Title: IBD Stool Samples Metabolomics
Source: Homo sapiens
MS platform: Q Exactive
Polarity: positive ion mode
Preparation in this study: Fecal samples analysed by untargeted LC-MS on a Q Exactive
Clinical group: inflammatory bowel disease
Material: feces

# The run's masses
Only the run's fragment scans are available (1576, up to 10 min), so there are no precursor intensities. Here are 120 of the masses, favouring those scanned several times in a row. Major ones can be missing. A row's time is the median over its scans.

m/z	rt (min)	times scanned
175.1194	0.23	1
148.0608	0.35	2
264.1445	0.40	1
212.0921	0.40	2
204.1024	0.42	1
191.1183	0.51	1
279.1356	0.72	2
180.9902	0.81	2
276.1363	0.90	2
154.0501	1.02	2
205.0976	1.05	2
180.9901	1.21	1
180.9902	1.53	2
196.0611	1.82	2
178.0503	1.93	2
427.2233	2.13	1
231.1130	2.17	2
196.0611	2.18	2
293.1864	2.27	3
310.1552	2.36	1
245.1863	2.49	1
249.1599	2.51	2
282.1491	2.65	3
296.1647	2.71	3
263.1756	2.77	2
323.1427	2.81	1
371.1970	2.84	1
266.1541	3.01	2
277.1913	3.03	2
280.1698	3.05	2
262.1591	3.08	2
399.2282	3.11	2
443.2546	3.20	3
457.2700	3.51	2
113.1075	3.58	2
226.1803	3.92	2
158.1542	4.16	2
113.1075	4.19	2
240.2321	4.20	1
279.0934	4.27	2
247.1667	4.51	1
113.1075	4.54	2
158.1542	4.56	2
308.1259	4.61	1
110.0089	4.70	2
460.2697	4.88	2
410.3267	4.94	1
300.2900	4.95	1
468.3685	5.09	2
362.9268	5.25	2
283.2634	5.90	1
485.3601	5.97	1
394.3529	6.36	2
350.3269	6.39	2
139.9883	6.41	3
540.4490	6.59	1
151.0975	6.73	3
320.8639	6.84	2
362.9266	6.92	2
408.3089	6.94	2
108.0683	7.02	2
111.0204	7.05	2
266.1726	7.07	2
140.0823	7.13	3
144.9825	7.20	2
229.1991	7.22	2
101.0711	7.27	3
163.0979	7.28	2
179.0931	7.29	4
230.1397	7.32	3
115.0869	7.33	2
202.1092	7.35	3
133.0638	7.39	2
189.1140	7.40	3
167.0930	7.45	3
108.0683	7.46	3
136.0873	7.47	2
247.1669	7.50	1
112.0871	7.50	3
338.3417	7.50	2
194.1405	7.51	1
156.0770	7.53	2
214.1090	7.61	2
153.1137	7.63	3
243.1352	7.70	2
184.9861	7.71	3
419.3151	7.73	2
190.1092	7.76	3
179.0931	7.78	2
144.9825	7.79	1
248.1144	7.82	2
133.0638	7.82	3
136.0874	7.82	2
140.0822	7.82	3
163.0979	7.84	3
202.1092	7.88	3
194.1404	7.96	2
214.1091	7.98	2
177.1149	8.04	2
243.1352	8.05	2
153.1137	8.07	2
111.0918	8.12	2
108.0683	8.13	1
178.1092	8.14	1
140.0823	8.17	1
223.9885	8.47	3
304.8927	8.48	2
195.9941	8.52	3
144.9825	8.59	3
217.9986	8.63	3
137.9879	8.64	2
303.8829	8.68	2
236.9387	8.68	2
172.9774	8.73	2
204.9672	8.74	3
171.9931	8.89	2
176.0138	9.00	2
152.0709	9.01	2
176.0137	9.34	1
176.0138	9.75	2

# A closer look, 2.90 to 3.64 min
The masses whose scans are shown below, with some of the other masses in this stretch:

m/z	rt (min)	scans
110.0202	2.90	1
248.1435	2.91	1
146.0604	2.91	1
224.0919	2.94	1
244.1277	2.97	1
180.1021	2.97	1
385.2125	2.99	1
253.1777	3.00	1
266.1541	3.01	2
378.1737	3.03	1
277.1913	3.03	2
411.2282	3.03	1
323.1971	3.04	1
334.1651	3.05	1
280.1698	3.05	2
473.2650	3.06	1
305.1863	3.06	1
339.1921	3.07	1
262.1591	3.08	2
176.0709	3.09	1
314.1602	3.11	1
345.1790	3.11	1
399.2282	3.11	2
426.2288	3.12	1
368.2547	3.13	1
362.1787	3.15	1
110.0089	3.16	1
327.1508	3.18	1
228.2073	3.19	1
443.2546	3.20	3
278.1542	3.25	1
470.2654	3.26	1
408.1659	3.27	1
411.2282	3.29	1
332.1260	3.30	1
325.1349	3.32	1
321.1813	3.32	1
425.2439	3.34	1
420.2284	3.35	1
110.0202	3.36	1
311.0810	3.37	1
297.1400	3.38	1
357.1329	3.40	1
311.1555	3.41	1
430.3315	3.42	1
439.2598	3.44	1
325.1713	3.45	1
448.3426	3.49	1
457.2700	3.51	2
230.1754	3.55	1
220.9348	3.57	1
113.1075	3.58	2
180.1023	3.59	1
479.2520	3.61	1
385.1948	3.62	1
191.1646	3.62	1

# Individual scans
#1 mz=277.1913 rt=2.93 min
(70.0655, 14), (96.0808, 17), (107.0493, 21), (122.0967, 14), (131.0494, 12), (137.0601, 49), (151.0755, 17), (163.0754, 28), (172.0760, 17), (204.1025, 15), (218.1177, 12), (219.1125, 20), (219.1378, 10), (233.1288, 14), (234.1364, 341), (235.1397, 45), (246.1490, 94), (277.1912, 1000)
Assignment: C16H25N2O2+; most likely C16H24N2O2 as [M+H]+. No structure assigned. Likely class: Phenols.
Candidates for C16H24N2O2 [M+H]+, with the chance of each:
49% CNCCCC(C#N)(c1ccc(O)c(OC)c1)C(C)C
11% CCCC(C#N)(CCCNC)c1ccc(O)c(OC)c1
40% not listed
Peak formulas, by exact mass:
70.0655 C4H8N+
96.0808 C6H10N+ loss of C10H15NO2
107.0493 C7H7O+ loss of C9H18N2O
122.0967 C8H12N+ loss of C8H13NO2
137.0601 C8H9O2+ loss of C8H16N2
151.0755 C9H11O2+ loss of C7H14N2
163.0754 C10H11O2+ loss of C6H14N2
204.1025 C12H14NO2+ loss of C4H11N
219.1125 C12H15N2O2+ loss of C4H10
234.1364 C13H18N2O2+•
246.1490 C15H20NO2+ loss of CH5N
277.1912 C16H25N2O2+ precursor

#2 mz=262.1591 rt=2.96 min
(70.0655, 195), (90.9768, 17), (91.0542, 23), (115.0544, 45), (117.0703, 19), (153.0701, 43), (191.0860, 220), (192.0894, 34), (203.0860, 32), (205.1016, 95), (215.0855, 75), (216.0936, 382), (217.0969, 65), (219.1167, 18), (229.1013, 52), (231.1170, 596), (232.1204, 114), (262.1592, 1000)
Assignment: The ion is C19H20N+. Likely class: Dibenzocycloheptenes.
Peak formulas, by exact mass:
70.0655 C4H8N+ loss of C15H12
115.0544 C9H7+ loss of C10H13N
153.0701 C12H9+ loss of C7H11N
191.0860 C15H11+ loss of C4H9N
203.0860 C16H11+ loss of C3H9N
205.1016 C16H13+ loss of C3H7N
216.0936 C17H12+•
231.1170 C18H15+ loss of CH5N
262.1592 C19H20N+ precursor

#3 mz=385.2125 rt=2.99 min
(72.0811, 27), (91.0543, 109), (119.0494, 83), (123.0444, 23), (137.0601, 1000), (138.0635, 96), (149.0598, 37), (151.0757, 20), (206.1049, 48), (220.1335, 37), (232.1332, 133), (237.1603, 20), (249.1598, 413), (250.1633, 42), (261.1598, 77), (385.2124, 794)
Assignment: The ion is C22H29N2O4+.
Peak formulas, by exact mass:
91.0543 C7H7+
119.0494 C8H7O+
137.0601 C8H9O2+
232.1332 C14H18NO2+ loss of C8H11NO2
249.1598 C14H21N2O2+ loss of C8H8O2
261.1598 C15H21N2O2+ loss of C7H8O2
385.2124 C22H29N2O4+ precursor

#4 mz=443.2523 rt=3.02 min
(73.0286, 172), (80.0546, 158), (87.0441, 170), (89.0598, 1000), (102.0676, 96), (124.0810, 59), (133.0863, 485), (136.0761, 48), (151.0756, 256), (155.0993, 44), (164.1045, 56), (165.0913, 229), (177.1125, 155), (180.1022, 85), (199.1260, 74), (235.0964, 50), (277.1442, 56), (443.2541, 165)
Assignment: Low-mass fragments fit 165.0913 C10H13O2+, 151.0756 C9H11O2+, 133.0863 C6H13O3+, 89.0598 C4H9O2+, 87.0441 C4H7O2+, 73.0286 C3H5O2+.

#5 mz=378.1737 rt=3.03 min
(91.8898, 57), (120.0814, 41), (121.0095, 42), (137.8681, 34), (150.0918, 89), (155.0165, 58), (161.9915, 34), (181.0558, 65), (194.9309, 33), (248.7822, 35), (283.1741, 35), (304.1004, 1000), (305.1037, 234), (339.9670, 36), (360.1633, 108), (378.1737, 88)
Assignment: C20H28NO4S+; most likely C20H27NO4S as [M+H]+. No structure assigned.
Peak formulas, by exact mass:
120.0814 C8H10N+
150.0918 C9H12NO+
155.0165 C7H7O2S+
304.1004 C16H18NO3S+ loss of C4H10O
360.1633 C20H26NO3S+ loss of H2O
378.1737 C20H28NO4S+ precursor

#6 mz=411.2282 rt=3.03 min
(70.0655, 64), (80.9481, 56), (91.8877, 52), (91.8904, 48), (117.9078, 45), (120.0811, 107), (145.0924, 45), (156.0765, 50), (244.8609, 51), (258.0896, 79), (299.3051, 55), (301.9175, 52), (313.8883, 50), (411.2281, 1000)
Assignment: Best ion formula, uncertain: C24H31N2O4+.

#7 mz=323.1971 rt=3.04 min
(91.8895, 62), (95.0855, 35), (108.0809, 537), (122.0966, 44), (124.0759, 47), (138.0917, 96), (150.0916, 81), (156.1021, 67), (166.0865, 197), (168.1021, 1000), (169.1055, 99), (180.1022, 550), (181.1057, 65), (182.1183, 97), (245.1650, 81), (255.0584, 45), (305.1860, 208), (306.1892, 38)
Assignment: Best ion formula, uncertain: C17H27N2O4+.
Peak formulas, by exact mass:
108.0809 C7H10N+
122.0966 C8H12N+
124.0759 C7H10NO+ loss of C10H17NO3
138.0917 C8H12NO+ loss of C9H15NO3
150.0916 C9H12NO+ loss of C8H15NO3
156.1021 C8H14NO2+ loss of C9H13NO2
166.0865 C9H12NO2+ loss of C8H15NO2
168.1021 C9H14NO2+ loss of C8H13NO2
180.1022 C10H14NO2+ loss of C7H13NO2
182.1183 C10H16NO2+ loss of C7H11NO2
245.1650 C15H21N2O+ loss of C2H6O3
305.1860 C17H25N2O3+ loss of H2O

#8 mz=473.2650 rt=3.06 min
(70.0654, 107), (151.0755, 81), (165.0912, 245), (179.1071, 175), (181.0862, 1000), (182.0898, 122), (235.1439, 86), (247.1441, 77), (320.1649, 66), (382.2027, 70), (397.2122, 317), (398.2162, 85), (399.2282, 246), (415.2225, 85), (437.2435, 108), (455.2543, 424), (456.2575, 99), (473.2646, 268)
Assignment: C26H37N2O6+; most likely C26H36N2O6 as [M+H]+. No structure assigned. Likely class: Benzene and substituted derivatives.
Peak formulas, by exact mass:
70.0654 C4H8N+
151.0755 C9H11O2+
165.0912 C10H13O2+
179.1071 C11H15O2+
181.0862 C10H13O3+
235.1439 C13H19N2O2+
247.1441 C14H19N2O2+
382.2027 C23H28NO4+ loss of C3H9NO2
397.2122 C23H29N2O4+ loss of C3H8O2
399.2282 C23H31N2O4+ loss of C3H6O2
415.2225 C23H31N2O5+ loss of C3H6O
437.2435 C26H33N2O4+ loss of 2 H2O
455.2543 C26H35N2O5+ loss of H2O
473.2646 C26H37N2O6+ precursor

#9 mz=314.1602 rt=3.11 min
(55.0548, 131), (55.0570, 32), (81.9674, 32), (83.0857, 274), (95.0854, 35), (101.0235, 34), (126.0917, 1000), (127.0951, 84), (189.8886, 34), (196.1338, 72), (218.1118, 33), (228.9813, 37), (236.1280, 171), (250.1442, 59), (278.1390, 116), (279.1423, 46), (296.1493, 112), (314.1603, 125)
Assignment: The ion is C15H24NO6+. Likely class: Carboxylic acids and derivatives.
Peak formulas, by exact mass:
55.0548 C4H7+
83.0857 C6H11+
126.0917 C7H12NO+ loss of C8H12O5
196.1338 C11H18NO2+ loss of C4H6O4
236.1280 C13H18NO3+ loss of C2H6O3
250.1442 C14H20NO3+ loss of CH2O2 + H2O
278.1390 C15H20NO4+ loss of 2 H2O
296.1493 C15H22NO5+ loss of H2O
314.1603 C15H24NO6+ precursor

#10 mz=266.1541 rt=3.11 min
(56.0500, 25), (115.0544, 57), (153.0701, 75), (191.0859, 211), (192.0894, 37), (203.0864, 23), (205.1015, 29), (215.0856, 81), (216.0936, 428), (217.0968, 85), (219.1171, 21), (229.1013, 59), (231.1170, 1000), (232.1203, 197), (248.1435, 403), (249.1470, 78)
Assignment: Tentatively NCCC=C1c2ccccc2CC(O)c2ccccc21 or a related isomer (C18H19NO, [M+H]+). Likely class: Dibenzocycloheptenes.
Candidates for C18H19NO [M+H]+, with the chance of each:
40% NCCC=C1c2ccccc2CC(O)c2ccccc21
4% CC(CN)C1(O)c2ccccc2C=Cc2ccccc21
4% NCCCC1(O)c2ccccc2C=Cc2ccccc21 (in silico)
52% not listed
Peak formulas, by exact mass:
115.0544 C9H7+ loss of C9H13NO
153.0701 C12H9+ loss of C6H11NO
191.0859 C15H11+ loss of C3H9NO
216.0936 C17H12+•
231.1170 C18H15+ loss of H2O + NH3
248.1435 C18H18N+ loss of H2O

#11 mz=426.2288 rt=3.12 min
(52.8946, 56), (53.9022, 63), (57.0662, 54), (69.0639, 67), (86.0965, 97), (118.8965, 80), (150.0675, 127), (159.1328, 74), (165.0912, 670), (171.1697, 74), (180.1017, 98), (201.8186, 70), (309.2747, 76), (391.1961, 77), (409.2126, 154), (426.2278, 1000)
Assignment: Ranked ion formulas (unconfirmed): C25H32NO5+ 0.15. Low-mass fragments fit 86.0965 C5H12N+.

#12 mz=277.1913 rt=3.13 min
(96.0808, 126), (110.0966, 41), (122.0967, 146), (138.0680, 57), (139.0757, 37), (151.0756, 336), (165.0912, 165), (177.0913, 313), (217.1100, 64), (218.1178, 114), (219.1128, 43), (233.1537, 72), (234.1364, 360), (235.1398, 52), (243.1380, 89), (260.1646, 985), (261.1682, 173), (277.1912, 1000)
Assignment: Tentatively 5-amino-2-(3,4-dimethoxyphenyl)-2-propan-2-ylpentanenitrile, COc1ccc(C(C#N)(CCCN)C(C)C)cc1OC (C16H24N2O2, [M+H]+). Likely class: Benzene and substituted derivatives.
Candidates for C16H24N2O2 [M+H]+, with the chance of each:
53% 5-amino-2-(3,4-dimethoxyphenyl)-2-propan-2-ylpentanenitrile, COc1ccc(C(C#N)(CCCN)C(C)C)cc1OC
47% not listed
Peak formulas, by exact mass:
96.0808 C6H10N+ loss of C10H15NO2
110.0966 C7H12N+ loss of C9H13NO2
122.0967 C8H12N+ loss of C8H13NO2
151.0756 C9H11O2+ loss of C7H14N2
165.0912 C10H13O2+ loss of C6H12N2
177.0913 C11H13O2+ loss of C5H12N2
218.1178 C13H16NO2+ loss of C3H9N
219.1128 C12H15N2O2+ loss of C4H10
233.1537 C15H21O2+ loss of CH4N2
234.1364 C13H18N2O2+•
260.1646 C16H22NO2+ loss of NH3
277.1912 C16H25N2O2+ precursor

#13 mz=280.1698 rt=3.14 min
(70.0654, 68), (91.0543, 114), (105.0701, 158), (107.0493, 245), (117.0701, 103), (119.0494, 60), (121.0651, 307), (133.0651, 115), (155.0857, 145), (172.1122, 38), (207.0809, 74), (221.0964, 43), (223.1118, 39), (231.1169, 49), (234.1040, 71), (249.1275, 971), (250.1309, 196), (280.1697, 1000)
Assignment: The ion is C19H22NO+. Likely class: Dibenzocycloheptenes.
Peak formulas, by exact mass:
70.0654 C4H8N+
91.0543 C7H7+ loss of C12H15NO
105.0701 C8H9+ loss of C11H13NO
107.0493 C7H7O+ loss of C12H15N
117.0701 C9H9+ loss of C10H13NO
119.0494 C8H7O+ loss of C11H15N
121.0651 C8H9O+ loss of C11H13N
133.0651 C9H9O+ loss of C10H13N
155.0857 C12H11+ loss of C7H11NO
207.0809 C15H11O+ loss of C4H11N
221.0964 C16H13O+ loss of C3H9N
223.1118 C16H15O+ loss of C3H7N
231.1169 C18H15+
249.1275 C18H17O+ loss of CH5N
280.1697 C19H22NO+ precursor

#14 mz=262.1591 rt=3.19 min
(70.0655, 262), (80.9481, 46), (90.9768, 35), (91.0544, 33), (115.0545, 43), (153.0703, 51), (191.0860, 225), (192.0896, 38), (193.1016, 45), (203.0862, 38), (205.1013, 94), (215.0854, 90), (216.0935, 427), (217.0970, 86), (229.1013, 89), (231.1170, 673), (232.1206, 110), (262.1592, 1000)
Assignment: The ion is C19H20N+. Likely class: Dibenzocycloheptenes.
Peak formulas, by exact mass:
70.0655 C4H8N+ loss of C15H12
91.0544 C7H7+ loss of C12H13N
115.0545 C9H7+ loss of C10H13N
153.0703 C12H9+ loss of C7H11N
191.0860 C15H11+ loss of C4H9N
193.1016 C15H13+ loss of C4H7N
203.0862 C16H11+ loss of C3H9N
205.1013 C16H13+ loss of C3H7N
216.0935 C17H12+•
231.1170 C18H15+ loss of CH5N
262.1592 C19H20N+ precursor

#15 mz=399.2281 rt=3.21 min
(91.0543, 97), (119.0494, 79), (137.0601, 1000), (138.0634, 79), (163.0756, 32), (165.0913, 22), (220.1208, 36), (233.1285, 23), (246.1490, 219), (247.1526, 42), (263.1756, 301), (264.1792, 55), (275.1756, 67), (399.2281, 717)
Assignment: C23H31N2O4+; most likely C23H30N2O4 as [M+H]+. No structure assigned.
Peak formulas, by exact mass:
91.0543 C7H7+
119.0494 C8H7O+
137.0601 C8H9O2+
246.1490 C15H20NO2+ loss of C8H11NO2
263.1756 C15H23N2O2+ loss of C8H8O2
275.1756 C16H23N2O2+ loss of C7H8O2
399.2281 C23H31N2O4+ precursor

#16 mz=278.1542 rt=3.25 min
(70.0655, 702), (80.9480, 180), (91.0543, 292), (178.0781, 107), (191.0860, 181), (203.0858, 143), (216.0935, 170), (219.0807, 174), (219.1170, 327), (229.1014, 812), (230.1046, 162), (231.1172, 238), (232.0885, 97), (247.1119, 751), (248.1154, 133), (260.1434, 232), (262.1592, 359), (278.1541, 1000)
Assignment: C19H20NO+; most likely C19H19NO as [M+H]+. No structure assigned.
Candidates for C19H19NO [M+H]+, with the chance of each:
10% CNCCC=C1c2ccccc2C2OC2c2ccccc21 (in silico)
4% CNCCC=C1c2ccccc2CC(=O)c2ccccc21 (in silico)
86% not listed
Peak formulas, by exact mass:
70.0655 C4H8N+
91.0543 C7H7+ loss of C12H13NO
178.0781 C14H10+•
191.0860 C15H11+ loss of C4H9NO
203.0858 C16H11+ loss of C3H9NO
216.0935 C17H12+•
219.0807 C16H11O+ loss of C3H9N
219.1170 C17H15+ loss of C2H5NO
229.1014 C18H13+
231.1172 C18H15+ loss of CH5NO
232.0885 C17H12O+•
247.1119 C18H15O+ loss of CH5N
260.1434 C19H18N+ loss of H2O
278.1541 C19H20NO+ precursor

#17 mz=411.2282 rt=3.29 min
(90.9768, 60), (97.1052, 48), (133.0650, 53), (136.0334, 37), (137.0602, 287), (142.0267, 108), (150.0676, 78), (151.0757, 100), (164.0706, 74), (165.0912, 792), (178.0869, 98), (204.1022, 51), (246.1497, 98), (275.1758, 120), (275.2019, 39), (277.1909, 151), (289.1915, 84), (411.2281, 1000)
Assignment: C24H31N2O4+; most likely C24H30N2O4 as [M+H]+. No structure assigned.
Peak formulas, by exact mass:
133.0650 C9H9O+
137.0602 C8H9O2+
142.0267 C6H6O4+•
151.0757 C9H11O2+
164.0706 C9H10NO2+
165.0912 C10H13O2+
178.0869 C10H12NO2+
204.1022 C12H14NO2+
246.1497 C15H20NO2+ loss of C9H11NO2
275.1758 C16H23N2O2+ loss of C8H8O2
275.2019 C18H27O2+ loss of C6H4N2O2
277.1909 C16H25N2O2+ loss of C8H6O2
289.1915 C17H25N2O2+ loss of C7H6O2
411.2281 C24H31N2O4+ precursor

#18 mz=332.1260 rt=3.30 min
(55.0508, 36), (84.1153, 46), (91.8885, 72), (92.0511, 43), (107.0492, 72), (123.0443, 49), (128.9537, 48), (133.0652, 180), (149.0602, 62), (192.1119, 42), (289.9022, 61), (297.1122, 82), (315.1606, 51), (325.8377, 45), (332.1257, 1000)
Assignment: Low-mass fragments fit 123.0443 C7H7O2+, 107.0492 C7H7O+.

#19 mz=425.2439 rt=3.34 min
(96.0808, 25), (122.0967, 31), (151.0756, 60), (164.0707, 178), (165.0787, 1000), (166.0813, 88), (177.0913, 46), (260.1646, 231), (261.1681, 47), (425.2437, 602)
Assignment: Best ion formula, uncertain: C25H33N2O4+.
Peak formulas, by exact mass:
151.0756 C9H11O2+
164.0707 C9H10NO2+
165.0787 C9H11NO2+•
177.0913 C11H13O2+
260.1646 C16H22NO2+ loss of C9H11NO2
425.2437 C25H33N2O4+ precursor

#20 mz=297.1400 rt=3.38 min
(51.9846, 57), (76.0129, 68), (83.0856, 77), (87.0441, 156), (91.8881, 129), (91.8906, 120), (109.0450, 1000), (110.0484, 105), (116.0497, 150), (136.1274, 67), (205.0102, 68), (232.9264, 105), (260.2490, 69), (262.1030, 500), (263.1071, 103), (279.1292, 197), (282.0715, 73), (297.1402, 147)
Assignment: Tentatively Didesmethyl-citalopram, N#Cc1ccc2c(c1)COC2(CCCN)c1ccc(F)cc1 (C18H17FN2O, [M+H]+). Likely class: Benzene and substituted derivatives.
Candidates for C18H17FN2O [M+H]+, with the chance of each:
65% Didesmethyl-citalopram, N#Cc1ccc2c(c1)COC2(CCCN)c1ccc(F)cc1
12% [C-]#[N+]c1ccc2c(c1)COC2(CCCN)c1ccc(F)cc1
23% not listed
Peak formulas, by exact mass:
83.0856 C6H11+
109.0450 C7H6F+ loss of C11H12N2O
116.0497 C8H6N+ loss of C10H12FNO
262.1030 C18H13FN+ loss of H2O + NH3
279.1292 C18H16FN2+ loss of H2O
297.1402 C18H18FN2O+ precursor

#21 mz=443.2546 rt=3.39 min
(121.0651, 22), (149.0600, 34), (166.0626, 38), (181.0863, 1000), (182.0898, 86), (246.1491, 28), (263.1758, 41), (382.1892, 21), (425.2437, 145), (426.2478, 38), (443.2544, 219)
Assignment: Best ion formula, uncertain: C25H35N2O5+.
Peak formulas, by exact mass:
181.0863 C10H13O3+
263.1758 C15H23N2O2+ loss of C10H12O3
425.2437 C25H33N2O4+ loss of H2O
443.2544 C25H35N2O5+ precursor

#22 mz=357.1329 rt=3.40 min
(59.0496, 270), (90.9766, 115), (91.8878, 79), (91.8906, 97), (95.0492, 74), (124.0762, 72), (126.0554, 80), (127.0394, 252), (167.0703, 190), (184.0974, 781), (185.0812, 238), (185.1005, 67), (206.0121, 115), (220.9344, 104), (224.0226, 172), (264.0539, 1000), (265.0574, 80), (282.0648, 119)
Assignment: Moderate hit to topiramate, CC1(C)OC2COC3(COS(N)(=O)=O)OC(C)(C)OC3C2O1; C12H21NO8S as [M+NH4]+. The formula is firmer than the structure. Compound class: Dioxolopyrans.
Peak formulas, by exact mass:
59.0496 C3H7O+
95.0492 C6H7O+
124.0762 C7H10NO+
126.0554 C6H8NO2+
127.0394 C6H7O3+
167.0703 C9H11O3+
184.0974 C9H14NO3+
185.0812 C9H13O4+
224.0226 C6H10NO6S+ loss of C6H15NO2
264.0539 C9H14NO6S+
282.0648 C9H16NO7S+ loss of C3H9NO

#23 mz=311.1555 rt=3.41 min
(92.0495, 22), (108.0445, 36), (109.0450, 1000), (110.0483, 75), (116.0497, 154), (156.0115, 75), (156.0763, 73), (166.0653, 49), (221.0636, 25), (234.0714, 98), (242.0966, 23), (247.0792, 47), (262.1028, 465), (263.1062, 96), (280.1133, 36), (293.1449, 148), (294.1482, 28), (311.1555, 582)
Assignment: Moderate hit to N-desmethyl-citalopram, CNCCCC1(c2ccc(F)cc2)OCc2cc(C#N)ccc21; C19H19FN2O as [M+H]+. The formula is firmer than the structure.
Peak formulas, by exact mass:
109.0450 C7H6F+
166.0653 C12H8N+ loss of C7H12FNO
234.0714 C16H9FN+
262.1028 C18H13FN+
293.1449 C19H18FN2+ loss of H2O
311.1555 C19H20FN2O+ precursor

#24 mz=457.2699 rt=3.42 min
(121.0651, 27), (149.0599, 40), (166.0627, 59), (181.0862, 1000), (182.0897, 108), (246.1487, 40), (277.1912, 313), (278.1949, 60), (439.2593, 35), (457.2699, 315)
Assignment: C26H37N2O5+; most likely C26H36N2O5 as [M+H]+. No structure assigned. Likely class: Benzene and substituted derivatives.
Peak formulas, by exact mass:
181.0862 C10H13O3+
277.1912 C16H25N2O2+ loss of C10H12O3
457.2699 C26H37N2O5+ precursor

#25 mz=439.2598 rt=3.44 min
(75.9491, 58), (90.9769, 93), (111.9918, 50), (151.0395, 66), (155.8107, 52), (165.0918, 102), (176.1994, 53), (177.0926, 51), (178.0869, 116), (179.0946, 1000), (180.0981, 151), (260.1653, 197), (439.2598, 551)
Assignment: The ion is C26H35N2O4+. This ion alone may not settle the call.
Peak formulas, by exact mass:
151.0395 C8H7O3+
165.0918 C10H13O2+
178.0869 C10H12NO2+
179.0946 C10H13NO2+•
260.1653 C16H22NO2+ loss of C10H13NO2
439.2598 C26H35N2O4+ precursor

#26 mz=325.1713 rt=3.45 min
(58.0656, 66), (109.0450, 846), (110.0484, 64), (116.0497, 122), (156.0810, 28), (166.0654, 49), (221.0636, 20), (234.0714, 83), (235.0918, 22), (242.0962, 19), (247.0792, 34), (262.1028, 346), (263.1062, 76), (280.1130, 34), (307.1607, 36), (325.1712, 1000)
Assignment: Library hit: Citalopram; C20H21FN2O; [M+H]+; C(#N)c1ccc2c(c1)COC2(CCCN(C)C)c1ccc(F)cc1. Belongs to Benzenoids / Benzene and substituted derivatives.
Peak formulas, by exact mass:
58.0656 C3H8N+ dimethyliminium
109.0450 C7H6F+ fluorobenzyl
116.0497 C8H6N+
156.0810 C11H10N+ loss of C9H12FNO
166.0654 C12H8N+ loss of C8H14FNO
235.0918 C17H12F+ loss of C3H10N2O
262.1028 C18H13FN+
280.1130 C18H15FNO+ loss of C2H7N
307.1607 C20H20FN2+ loss of H2O
325.1712 C20H22FN2O+ precursor

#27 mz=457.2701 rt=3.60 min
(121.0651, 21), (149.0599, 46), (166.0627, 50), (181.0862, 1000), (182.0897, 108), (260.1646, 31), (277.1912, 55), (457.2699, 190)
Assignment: C26H37N2O5+; most likely C26H36N2O5 as [M+H]+. No structure assigned. Likely class: Benzene and substituted derivatives.
Peak formulas, by exact mass:
149.0599 C9H9O2+
181.0862 C10H13O3+
277.1912 C16H25N2O2+ loss of C10H12O3
457.2699 C26H37N2O5+ precursor

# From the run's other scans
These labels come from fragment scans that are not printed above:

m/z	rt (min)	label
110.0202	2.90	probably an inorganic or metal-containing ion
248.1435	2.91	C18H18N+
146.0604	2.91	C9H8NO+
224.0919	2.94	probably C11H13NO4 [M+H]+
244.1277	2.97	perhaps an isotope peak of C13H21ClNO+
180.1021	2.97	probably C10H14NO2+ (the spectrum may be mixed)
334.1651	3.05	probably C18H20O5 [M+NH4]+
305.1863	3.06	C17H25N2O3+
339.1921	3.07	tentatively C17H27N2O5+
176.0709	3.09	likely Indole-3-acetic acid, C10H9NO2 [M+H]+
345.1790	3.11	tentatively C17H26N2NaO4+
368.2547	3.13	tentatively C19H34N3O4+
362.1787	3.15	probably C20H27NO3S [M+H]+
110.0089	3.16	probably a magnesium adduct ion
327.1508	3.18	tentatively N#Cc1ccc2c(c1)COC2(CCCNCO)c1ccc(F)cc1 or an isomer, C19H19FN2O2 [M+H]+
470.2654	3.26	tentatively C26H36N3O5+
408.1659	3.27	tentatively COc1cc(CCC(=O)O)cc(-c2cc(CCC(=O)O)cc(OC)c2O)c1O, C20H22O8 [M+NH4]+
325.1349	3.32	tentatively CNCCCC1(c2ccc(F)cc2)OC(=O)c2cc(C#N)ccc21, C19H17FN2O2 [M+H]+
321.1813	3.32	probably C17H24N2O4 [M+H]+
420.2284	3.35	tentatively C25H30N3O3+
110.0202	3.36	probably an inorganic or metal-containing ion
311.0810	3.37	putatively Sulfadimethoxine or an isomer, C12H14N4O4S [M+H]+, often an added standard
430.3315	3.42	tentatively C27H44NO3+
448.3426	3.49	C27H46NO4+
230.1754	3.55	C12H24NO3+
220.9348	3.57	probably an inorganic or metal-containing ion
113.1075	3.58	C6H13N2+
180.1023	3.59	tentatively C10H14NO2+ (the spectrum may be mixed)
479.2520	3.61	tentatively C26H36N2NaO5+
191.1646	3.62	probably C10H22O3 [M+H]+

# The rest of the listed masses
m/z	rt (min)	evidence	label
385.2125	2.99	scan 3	C22H29N2O4+
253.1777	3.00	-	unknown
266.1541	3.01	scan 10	tentatively NCCC=C1c2ccccc2CC(O)c2ccccc21 or an isomer, C18H19NO [M+H]+
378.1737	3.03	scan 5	probably C20H27NO4S [M+H]+
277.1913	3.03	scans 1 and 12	tentatively 5-amino-2-(3,4-dimethoxyphenyl)-2-propan-2-ylpentanenitrile, C16H24N2O2 [M+H]+
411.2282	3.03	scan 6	tentatively C24H31N2O4+
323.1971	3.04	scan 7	tentatively C17H27N2O4+
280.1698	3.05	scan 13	C19H22NO+
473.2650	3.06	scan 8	probably C26H36N2O6 [M+H]+
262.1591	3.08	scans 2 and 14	C19H20N+
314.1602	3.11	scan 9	C15H24NO6+
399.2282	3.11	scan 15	probably C23H30N2O4 [M+H]+
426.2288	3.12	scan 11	unknown
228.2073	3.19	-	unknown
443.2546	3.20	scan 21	tentatively C25H35N2O5+
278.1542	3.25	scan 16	probably C19H19NO [M+H]+
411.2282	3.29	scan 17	probably C24H30N2O4 [M+H]+
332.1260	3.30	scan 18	unknown
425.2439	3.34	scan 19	tentatively C25H33N2O4+
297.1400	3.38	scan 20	tentatively Didesmethyl-citalopram, C18H17FN2O [M+H]+
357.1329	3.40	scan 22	tentatively topiramate or an isomer, C12H21NO8S [M+NH4]+
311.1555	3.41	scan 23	tentatively N-desmethyl-citalopram or an isomer, C19H19FN2O [M+H]+
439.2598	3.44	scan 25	probably C26H35N2O4+
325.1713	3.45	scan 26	putatively Citalopram, C20H21FN2O [M+H]+
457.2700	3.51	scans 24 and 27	probably C26H36N2O5 [M+H]+
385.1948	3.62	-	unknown